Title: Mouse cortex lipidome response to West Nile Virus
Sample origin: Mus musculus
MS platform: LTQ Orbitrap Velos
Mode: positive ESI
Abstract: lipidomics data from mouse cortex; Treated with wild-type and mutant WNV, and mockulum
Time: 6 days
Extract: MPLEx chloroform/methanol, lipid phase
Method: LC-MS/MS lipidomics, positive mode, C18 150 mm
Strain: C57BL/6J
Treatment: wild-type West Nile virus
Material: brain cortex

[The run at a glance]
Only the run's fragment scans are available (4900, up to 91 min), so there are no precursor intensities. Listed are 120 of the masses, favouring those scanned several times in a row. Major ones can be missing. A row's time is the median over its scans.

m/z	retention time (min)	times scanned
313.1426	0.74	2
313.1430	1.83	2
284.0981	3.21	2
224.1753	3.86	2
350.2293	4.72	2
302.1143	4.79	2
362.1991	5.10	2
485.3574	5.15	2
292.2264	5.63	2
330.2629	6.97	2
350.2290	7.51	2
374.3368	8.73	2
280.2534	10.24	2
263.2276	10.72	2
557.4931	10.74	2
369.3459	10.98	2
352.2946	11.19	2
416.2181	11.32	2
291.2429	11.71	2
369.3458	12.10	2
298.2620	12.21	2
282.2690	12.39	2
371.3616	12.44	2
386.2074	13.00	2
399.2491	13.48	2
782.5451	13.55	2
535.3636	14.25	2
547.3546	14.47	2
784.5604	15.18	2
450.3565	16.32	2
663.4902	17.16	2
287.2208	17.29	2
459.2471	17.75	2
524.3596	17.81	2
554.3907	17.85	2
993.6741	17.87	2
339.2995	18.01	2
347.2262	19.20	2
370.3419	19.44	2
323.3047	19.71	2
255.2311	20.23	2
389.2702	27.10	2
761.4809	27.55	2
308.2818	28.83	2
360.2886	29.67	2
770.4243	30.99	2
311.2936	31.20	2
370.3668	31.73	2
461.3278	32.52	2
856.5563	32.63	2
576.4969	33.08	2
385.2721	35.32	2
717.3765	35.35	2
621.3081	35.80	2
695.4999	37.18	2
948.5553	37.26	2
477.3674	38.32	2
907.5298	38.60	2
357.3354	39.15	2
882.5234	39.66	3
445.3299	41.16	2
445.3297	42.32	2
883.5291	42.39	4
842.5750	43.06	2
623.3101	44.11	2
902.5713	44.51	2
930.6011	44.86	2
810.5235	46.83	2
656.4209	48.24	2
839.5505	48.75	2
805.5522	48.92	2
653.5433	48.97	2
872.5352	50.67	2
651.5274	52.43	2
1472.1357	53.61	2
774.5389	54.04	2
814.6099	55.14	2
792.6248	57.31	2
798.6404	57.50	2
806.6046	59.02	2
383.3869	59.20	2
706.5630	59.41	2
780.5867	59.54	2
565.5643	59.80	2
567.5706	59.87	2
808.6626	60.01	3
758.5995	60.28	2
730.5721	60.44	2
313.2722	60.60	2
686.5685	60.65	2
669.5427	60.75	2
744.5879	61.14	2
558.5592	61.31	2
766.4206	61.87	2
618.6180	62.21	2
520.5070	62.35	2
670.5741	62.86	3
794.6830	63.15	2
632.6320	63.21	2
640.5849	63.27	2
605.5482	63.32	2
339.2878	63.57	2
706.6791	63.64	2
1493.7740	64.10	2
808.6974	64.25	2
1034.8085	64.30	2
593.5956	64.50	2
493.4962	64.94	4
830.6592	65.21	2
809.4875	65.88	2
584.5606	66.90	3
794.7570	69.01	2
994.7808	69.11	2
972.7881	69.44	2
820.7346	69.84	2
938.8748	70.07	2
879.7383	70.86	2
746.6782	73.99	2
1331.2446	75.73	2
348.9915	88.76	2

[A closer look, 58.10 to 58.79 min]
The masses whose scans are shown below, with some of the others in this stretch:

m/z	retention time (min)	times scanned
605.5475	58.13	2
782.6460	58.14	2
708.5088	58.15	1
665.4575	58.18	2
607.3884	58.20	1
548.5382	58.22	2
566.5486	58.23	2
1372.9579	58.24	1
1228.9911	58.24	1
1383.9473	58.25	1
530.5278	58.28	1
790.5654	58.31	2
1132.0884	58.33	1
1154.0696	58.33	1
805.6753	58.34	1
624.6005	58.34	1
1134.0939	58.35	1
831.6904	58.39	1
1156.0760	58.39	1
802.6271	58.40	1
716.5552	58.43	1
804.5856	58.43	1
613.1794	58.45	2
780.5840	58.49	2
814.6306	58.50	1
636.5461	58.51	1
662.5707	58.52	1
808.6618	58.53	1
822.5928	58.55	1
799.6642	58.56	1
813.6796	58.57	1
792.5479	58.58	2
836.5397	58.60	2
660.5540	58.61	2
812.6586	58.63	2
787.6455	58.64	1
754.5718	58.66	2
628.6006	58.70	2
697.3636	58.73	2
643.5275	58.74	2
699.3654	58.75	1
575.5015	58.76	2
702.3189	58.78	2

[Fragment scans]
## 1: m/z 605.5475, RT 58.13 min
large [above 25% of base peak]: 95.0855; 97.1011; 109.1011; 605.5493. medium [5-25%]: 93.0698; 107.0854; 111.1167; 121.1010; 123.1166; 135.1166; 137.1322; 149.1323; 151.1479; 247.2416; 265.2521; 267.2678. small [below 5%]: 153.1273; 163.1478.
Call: Ion formula C39H73O4+; adduct and structure open. Estimated probability 1.00.
Fragment ions:
m/z 605.5493 C39H73O4+ precursor
m/z 267.2678 C18H35O+
m/z 265.2521 C18H33O+
m/z 247.2416 C18H31+
m/z 163.1478 C12H19+
m/z 153.1273 C10H17O+
m/z 151.1479 C11H19+
m/z 149.1323 C11H17+
m/z 137.1322 C10H17+
m/z 135.1166 C10H15+
m/z 123.1166 C9H15+
m/z 121.1010 C9H13+
m/z 111.1167 C8H15+
m/z 109.1011 C8H13+
m/z 107.0854 C8H11+
m/z 97.1011 C7H13+
m/z 95.0855 C7H11+
m/z 93.0698 C7H9+

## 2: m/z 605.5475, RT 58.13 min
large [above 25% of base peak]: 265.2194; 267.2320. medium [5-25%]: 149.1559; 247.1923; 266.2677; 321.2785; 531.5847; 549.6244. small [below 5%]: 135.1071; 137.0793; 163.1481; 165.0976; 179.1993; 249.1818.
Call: Ion formula probably C39H73O4+.

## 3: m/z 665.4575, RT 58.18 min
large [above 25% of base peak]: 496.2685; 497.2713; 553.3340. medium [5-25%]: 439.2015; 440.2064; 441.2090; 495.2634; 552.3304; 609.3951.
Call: Ion formula probably C42H64O4P+. What was isolated is the M+2 isotope of that ion.

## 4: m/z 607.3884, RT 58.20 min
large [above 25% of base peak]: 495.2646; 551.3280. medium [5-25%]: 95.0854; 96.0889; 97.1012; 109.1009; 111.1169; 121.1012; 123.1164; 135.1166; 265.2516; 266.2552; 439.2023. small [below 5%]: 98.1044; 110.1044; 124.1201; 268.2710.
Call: Ion C38H56O4P+, likely [M+H]+ of C38H55O4P; structure open. Estimated probability 0.81.
Fragment ions:
m/z 551.3280 C34H48O4P+ (C4H8 lost)
m/z 495.2646 C30H40O4P+
m/z 439.2023 C26H32O4P+
m/z 265.2516 C18H33O+
m/z 135.1166 C10H15+
m/z 123.1164 C9H15+
m/z 121.1012 C9H13+
m/z 111.1169 C8H15+
m/z 109.1009 C8H13+
m/z 97.1012 C7H13+
m/z 95.0854 C7H11+
Structure candidates for C38H55O4P [M+H]+, most likely first:
0.15 CC(C)(C)c1ccc(OP(=O)(Oc2ccc(C(C)(C)C)cc2C(C)(C)C)Oc2ccc(C(C)(C)C)cc2C(C)(C)C)cc1 (in silico)
0.06 (2-tert-butylphenyl) bis(2,4-ditert-butylphenyl) phosphate, CC(C)(C)c1ccc(OP(=O)(Oc2ccccc2C(C)(C)C)Oc2ccc(C(C)(C)C)cc2C(C)(C)C)c(C(C)(C)C)c1
0.79 not listed

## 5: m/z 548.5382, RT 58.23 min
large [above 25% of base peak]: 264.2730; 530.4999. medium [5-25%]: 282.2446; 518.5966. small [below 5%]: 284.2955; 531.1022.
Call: Ion formula C36H70NO2+; adduct and structure open. A better scan would help confirm this. Some main peaks are unassigned, so the spectrum may be mixed.

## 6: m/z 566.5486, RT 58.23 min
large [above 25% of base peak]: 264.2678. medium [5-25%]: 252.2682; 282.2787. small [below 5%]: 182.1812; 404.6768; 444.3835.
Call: The fragments point to ceramide: Cer 18:1;O2/18:0, C36H71NO3, [M+H]+. Double-bond positions are not determined.
Fragment ions:
m/z 282.2787 C18H36NO+
m/z 264.2678 C18H34N+
m/z 252.2682 C17H34N+

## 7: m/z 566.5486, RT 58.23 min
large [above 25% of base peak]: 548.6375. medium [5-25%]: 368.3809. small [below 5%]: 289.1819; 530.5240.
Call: Ion formula C36H72NO3+; adduct and structure open. A better scan would help confirm this. Some main peaks are unassigned, so the spectrum may be mixed.

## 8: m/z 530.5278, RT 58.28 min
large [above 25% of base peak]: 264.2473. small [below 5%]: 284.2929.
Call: Ion formula probably C36H68NO+. This ion alone may not settle the call.

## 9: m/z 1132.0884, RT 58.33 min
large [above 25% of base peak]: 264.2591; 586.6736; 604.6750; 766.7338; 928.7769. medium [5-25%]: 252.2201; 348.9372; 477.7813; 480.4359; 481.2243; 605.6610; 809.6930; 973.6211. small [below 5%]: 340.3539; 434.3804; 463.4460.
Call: Ion formula C72H143N2O6+; adduct and structure open. This ion alone may not settle the call. Some main peaks are unassigned, so the spectrum may be mixed.

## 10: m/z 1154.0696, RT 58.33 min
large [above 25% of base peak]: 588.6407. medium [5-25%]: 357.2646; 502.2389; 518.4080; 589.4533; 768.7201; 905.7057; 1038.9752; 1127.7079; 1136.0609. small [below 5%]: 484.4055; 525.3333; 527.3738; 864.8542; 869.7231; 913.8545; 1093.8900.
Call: Ion formula C72H142N2NaO6+; adduct and structure open. This ion alone may not settle the call. Some main peaks are unassigned, so the spectrum may be mixed.

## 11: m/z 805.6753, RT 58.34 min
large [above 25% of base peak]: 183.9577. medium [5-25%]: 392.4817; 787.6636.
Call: Ion formula probably C45H94N2O7P+. A better scan would help confirm this.

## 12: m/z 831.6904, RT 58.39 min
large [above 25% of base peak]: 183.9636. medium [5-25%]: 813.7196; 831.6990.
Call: A weak lead: SM 42:1;O3, C47H95N2O7P, [M+H]+. A better scan would help confirm this. Estimated probability 0.66.
Fragment ions:
m/z 831.6990 C47H96N2O7P+ precursor
m/z 183.9636 C2H3NO7P+

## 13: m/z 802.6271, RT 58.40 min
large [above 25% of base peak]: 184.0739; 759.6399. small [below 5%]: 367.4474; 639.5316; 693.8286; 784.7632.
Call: Fragments are those of a phosphatidylcholine. Mass fits PC 37:1, C45H88NO8P, as [M+H]+.
Fragment ions:
m/z 184.0739 C5H15NO4P+

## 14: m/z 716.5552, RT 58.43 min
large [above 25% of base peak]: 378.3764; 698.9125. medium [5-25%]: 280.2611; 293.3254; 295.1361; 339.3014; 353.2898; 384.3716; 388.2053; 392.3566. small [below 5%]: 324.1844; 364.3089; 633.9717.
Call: Ion formula C40H79NO7P+; adduct and structure open. A better scan would help confirm this.

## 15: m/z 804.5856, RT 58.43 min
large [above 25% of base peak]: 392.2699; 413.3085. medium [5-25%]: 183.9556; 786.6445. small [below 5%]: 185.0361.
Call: Ion formula probably C47H83NO7P+. A better scan would help confirm this. Estimated probability 0.84.
Fragment ions:
m/z 413.3085 C30H39N+•
m/z 185.0361 C8H10O3P+

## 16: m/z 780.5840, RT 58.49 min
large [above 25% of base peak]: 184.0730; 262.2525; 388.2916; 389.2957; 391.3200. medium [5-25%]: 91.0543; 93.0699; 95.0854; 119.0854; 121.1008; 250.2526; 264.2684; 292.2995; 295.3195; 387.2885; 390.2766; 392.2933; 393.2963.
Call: By mass alone: 121.1008 C9H13+, 119.0854 C9H11+, 95.0854 C7H11+, 93.0699 C7H9+, 91.0543 C7H7+.

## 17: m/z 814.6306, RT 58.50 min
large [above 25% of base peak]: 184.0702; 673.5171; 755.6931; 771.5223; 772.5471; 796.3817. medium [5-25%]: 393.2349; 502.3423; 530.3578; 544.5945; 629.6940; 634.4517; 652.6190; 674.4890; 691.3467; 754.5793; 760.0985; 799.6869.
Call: Ion formula probably C46H89NO8P+.

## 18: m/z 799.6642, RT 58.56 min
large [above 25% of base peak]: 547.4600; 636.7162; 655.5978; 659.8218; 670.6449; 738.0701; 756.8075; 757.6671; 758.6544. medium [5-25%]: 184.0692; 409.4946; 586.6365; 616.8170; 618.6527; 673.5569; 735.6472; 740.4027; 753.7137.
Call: Ion formula C46H92N2O6P+; adduct and structure open. A better scan would help confirm this.

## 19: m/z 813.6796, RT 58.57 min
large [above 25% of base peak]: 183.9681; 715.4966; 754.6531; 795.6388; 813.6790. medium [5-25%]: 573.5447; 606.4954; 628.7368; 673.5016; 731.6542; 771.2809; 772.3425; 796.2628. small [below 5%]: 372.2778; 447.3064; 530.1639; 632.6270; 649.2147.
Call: Ion formula probably C47H94N2O6P+. This ion alone may not settle the call.

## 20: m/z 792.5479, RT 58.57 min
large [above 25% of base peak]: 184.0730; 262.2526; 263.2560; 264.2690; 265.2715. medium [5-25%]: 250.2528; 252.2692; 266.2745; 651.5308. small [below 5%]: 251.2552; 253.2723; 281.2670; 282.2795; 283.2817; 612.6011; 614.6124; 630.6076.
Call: Ion formula probably C45H79NO8P+. Estimated probability 0.52.
Fragment ions:
m/z 282.2795 C18H36NO+
m/z 264.2690 C18H34N+
m/z 262.2526 C18H32N+
m/z 252.2692 C17H34N+
m/z 250.2528 C17H32N+
m/z 184.0730 C5H15NO4P+

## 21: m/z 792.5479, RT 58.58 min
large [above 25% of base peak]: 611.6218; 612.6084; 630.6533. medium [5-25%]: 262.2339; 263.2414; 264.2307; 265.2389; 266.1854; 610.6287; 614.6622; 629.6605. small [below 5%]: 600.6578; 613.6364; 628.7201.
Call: Ion formula probably C45H79NO8P+. A better scan would help confirm this. Estimated probability 0.85.
Fragment ions:
m/z 612.6084 C42H78NO+
m/z 264.2307 C17H30NO+

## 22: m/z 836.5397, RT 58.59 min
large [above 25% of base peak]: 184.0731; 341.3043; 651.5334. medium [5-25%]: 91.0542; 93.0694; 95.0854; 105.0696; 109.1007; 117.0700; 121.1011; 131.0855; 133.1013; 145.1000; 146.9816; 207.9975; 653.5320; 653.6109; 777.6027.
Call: Ion C46H79NO10P+, likely [M+H]+ of C46H78NO10P; structure open. Estimated probability 0.96.
Fragment ions:
m/z 653.6109 C44H79NO2+•
m/z 653.5320 C39H73O7+
m/z 341.3043 C21H41O3+
m/z 184.0731 C5H15NO4P+
m/z 133.1013 C10H13+
m/z 131.0855 C10H11+
m/z 121.1011 C9H13+
m/z 117.0700 C9H9+
m/z 109.1007 C8H13+
m/z 105.0696 C8H9+
m/z 95.0854 C7H11+
m/z 93.0694 C7H9+
m/z 91.0542 C7H7+

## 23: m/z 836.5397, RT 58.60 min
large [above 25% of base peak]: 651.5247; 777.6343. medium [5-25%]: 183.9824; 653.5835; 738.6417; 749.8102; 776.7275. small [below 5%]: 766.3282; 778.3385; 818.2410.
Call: Ion formula probably C46H79NO10P+.

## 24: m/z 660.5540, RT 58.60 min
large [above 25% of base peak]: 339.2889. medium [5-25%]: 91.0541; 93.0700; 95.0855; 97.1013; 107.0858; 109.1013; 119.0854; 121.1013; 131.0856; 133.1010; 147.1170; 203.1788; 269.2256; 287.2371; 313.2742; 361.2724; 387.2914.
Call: [M+NH4]+ of DG 38:5, C41H70O5 (rule-based lipid annotation).
Fragment ions:
m/z 361.2724 C23H37O3+
m/z 339.2889 C21H39O3+
m/z 313.2742 C19H37O3+
m/z 287.2371 C20H31O+
m/z 269.2256 C20H29+
m/z 203.1788 C15H23+
m/z 147.1170 C11H15+
m/z 133.1010 C10H13+
m/z 131.0856 C10H11+
m/z 121.1013 C9H13+
m/z 119.0854 C9H11+
m/z 109.1013 C8H13+
m/z 107.0858 C8H11+
m/z 97.1013 C7H13+
m/z 95.0855 C7H11+
m/z 93.0700 C7H9+
m/z 91.0541 C7H7+

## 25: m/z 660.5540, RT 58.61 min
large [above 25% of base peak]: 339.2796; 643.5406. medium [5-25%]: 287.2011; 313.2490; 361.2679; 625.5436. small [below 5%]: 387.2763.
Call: Ion formula C41H74NO5+; adduct and structure open. A better scan would help confirm this. Some main peaks are unassigned, so the spectrum may be mixed.

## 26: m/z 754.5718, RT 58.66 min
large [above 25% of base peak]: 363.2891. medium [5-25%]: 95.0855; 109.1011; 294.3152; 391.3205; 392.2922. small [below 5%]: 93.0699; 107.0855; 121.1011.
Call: Ion formula C43H81NO7P+; adduct and structure open. Estimated probability 1.00.
Fragment ions:
m/z 392.2922 C20H43NO4P+
m/z 391.3205 C25H43O3+
m/z 363.2891 C23H39O3+
m/z 294.3152 C20H40N+
m/z 121.1011 C9H13+
m/z 109.1011 C8H13+
m/z 95.0855 C7H11+

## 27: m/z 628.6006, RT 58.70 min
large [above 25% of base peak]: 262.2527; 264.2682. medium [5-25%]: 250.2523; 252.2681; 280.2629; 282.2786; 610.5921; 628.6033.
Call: Level 3: Cer 42:3;O2 | C42H79NO3 | [M+H-H2O]+.
Fragment ions:
m/z 628.6033 C42H78NO2+ precursor
m/z 610.5921 C42H76NO+ (H2O lost)
m/z 282.2786 C18H36NO+
m/z 280.2629 C18H34NO+
m/z 264.2682 C18H34N+
m/z 262.2527 C18H32N+
m/z 252.2681 C17H34N+
m/z 250.2523 C17H32N+

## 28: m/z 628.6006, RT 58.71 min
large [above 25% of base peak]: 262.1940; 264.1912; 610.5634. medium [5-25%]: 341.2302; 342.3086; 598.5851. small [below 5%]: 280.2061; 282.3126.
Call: Ion formula C42H78NO2+; adduct and structure open. A better scan would help confirm this.

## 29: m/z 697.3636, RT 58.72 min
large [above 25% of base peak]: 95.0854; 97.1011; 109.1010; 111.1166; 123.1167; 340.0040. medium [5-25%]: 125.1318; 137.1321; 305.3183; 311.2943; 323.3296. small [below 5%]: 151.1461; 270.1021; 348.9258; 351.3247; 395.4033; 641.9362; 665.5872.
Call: By mass alone: 137.1321 C10H17+, 125.1318 C9H17+, 123.1167 C9H15+, 111.1166 C8H15+, 109.1010 C8H13+, 97.1011 C7H13+, 95.0854 C7H11+.

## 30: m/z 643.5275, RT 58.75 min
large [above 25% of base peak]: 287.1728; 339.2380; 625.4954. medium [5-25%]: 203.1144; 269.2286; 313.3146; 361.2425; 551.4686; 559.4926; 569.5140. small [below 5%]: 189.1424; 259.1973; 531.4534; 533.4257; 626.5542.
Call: Ion formula C41H71O5+; adduct and structure open. A better scan would help confirm this. Some main peaks are unassigned, so the spectrum may be mixed.

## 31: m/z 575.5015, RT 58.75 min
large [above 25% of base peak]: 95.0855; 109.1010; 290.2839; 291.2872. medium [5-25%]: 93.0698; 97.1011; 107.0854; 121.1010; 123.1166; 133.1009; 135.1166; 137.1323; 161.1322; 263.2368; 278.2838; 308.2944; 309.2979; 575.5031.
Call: Ion formula C37H67O4+; adduct and structure open. Estimated probability 0.99.
Fragment ions:
m/z 575.5031 C37H67O4+ precursor
m/z 263.2368 C18H31O+
m/z 161.1322 C12H17+
m/z 137.1323 C10H17+
m/z 135.1166 C10H15+
m/z 133.1009 C10H13+
m/z 123.1166 C9H15+
m/z 121.1010 C9H13+
m/z 109.1010 C8H13+
m/z 107.0854 C8H11+
m/z 97.1011 C7H13+
m/z 95.0855 C7H11+
m/z 93.0698 C7H9+

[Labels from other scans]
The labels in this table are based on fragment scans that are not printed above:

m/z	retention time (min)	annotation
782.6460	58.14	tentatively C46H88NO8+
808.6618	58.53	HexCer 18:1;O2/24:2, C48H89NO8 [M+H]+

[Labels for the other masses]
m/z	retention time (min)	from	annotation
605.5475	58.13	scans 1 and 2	C39H73O4+
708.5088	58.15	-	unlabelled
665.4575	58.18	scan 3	perhaps an isotope peak of C42H64O4P+
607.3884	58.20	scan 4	probably C38H55O4P [M+H]+
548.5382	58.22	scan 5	probably C36H70NO2+ (the spectrum may be mixed)
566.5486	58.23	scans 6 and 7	Cer 18:1;O2/18:0, C36H71NO3 [M+H]+
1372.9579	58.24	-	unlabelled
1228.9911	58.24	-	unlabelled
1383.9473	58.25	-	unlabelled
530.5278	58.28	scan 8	tentatively C36H68NO+
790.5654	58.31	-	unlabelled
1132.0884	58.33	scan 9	probably C72H143N2O6+ (the spectrum may be mixed)
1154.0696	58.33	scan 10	probably C72H142N2NaO6+ (the spectrum may be mixed)
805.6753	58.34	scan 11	tentatively C45H94N2O7P+
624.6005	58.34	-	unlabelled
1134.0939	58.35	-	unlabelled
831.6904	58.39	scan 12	tentatively SM 42:1;O3, C47H95N2O7P [M+H]+
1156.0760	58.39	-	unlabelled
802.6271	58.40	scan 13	PC 37:1, C45H88NO8P [M+H]+
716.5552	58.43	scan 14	probably C40H79NO7P+
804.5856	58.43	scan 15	tentatively C47H83NO7P+
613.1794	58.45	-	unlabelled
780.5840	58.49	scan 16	unlabelled
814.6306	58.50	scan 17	tentatively C46H89NO8P+
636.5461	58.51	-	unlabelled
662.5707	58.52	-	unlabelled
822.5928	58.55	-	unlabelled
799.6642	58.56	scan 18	probably C46H92N2O6P+
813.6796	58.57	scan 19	tentatively C47H94N2O6P+
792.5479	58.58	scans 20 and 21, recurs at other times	tentatively C45H79NO8P+ (perhaps background, or a peak's tail)
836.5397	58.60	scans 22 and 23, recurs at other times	probably C46H78NO10P [M+H]+ (perhaps background, or a peak's tail)
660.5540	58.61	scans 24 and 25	DG 38:5, C41H70O5 [M+NH4]+
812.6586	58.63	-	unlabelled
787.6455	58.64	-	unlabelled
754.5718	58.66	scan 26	C43H81NO7P+
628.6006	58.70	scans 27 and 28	Cer 42:3;O2, C42H79NO3 [M+H-H2O]+
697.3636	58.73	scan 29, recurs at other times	unlabelled (perhaps background, or a peak's tail)
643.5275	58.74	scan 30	probably C41H71O5+ (the spectrum may be mixed)
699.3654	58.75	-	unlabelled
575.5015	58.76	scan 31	C37H67O4+
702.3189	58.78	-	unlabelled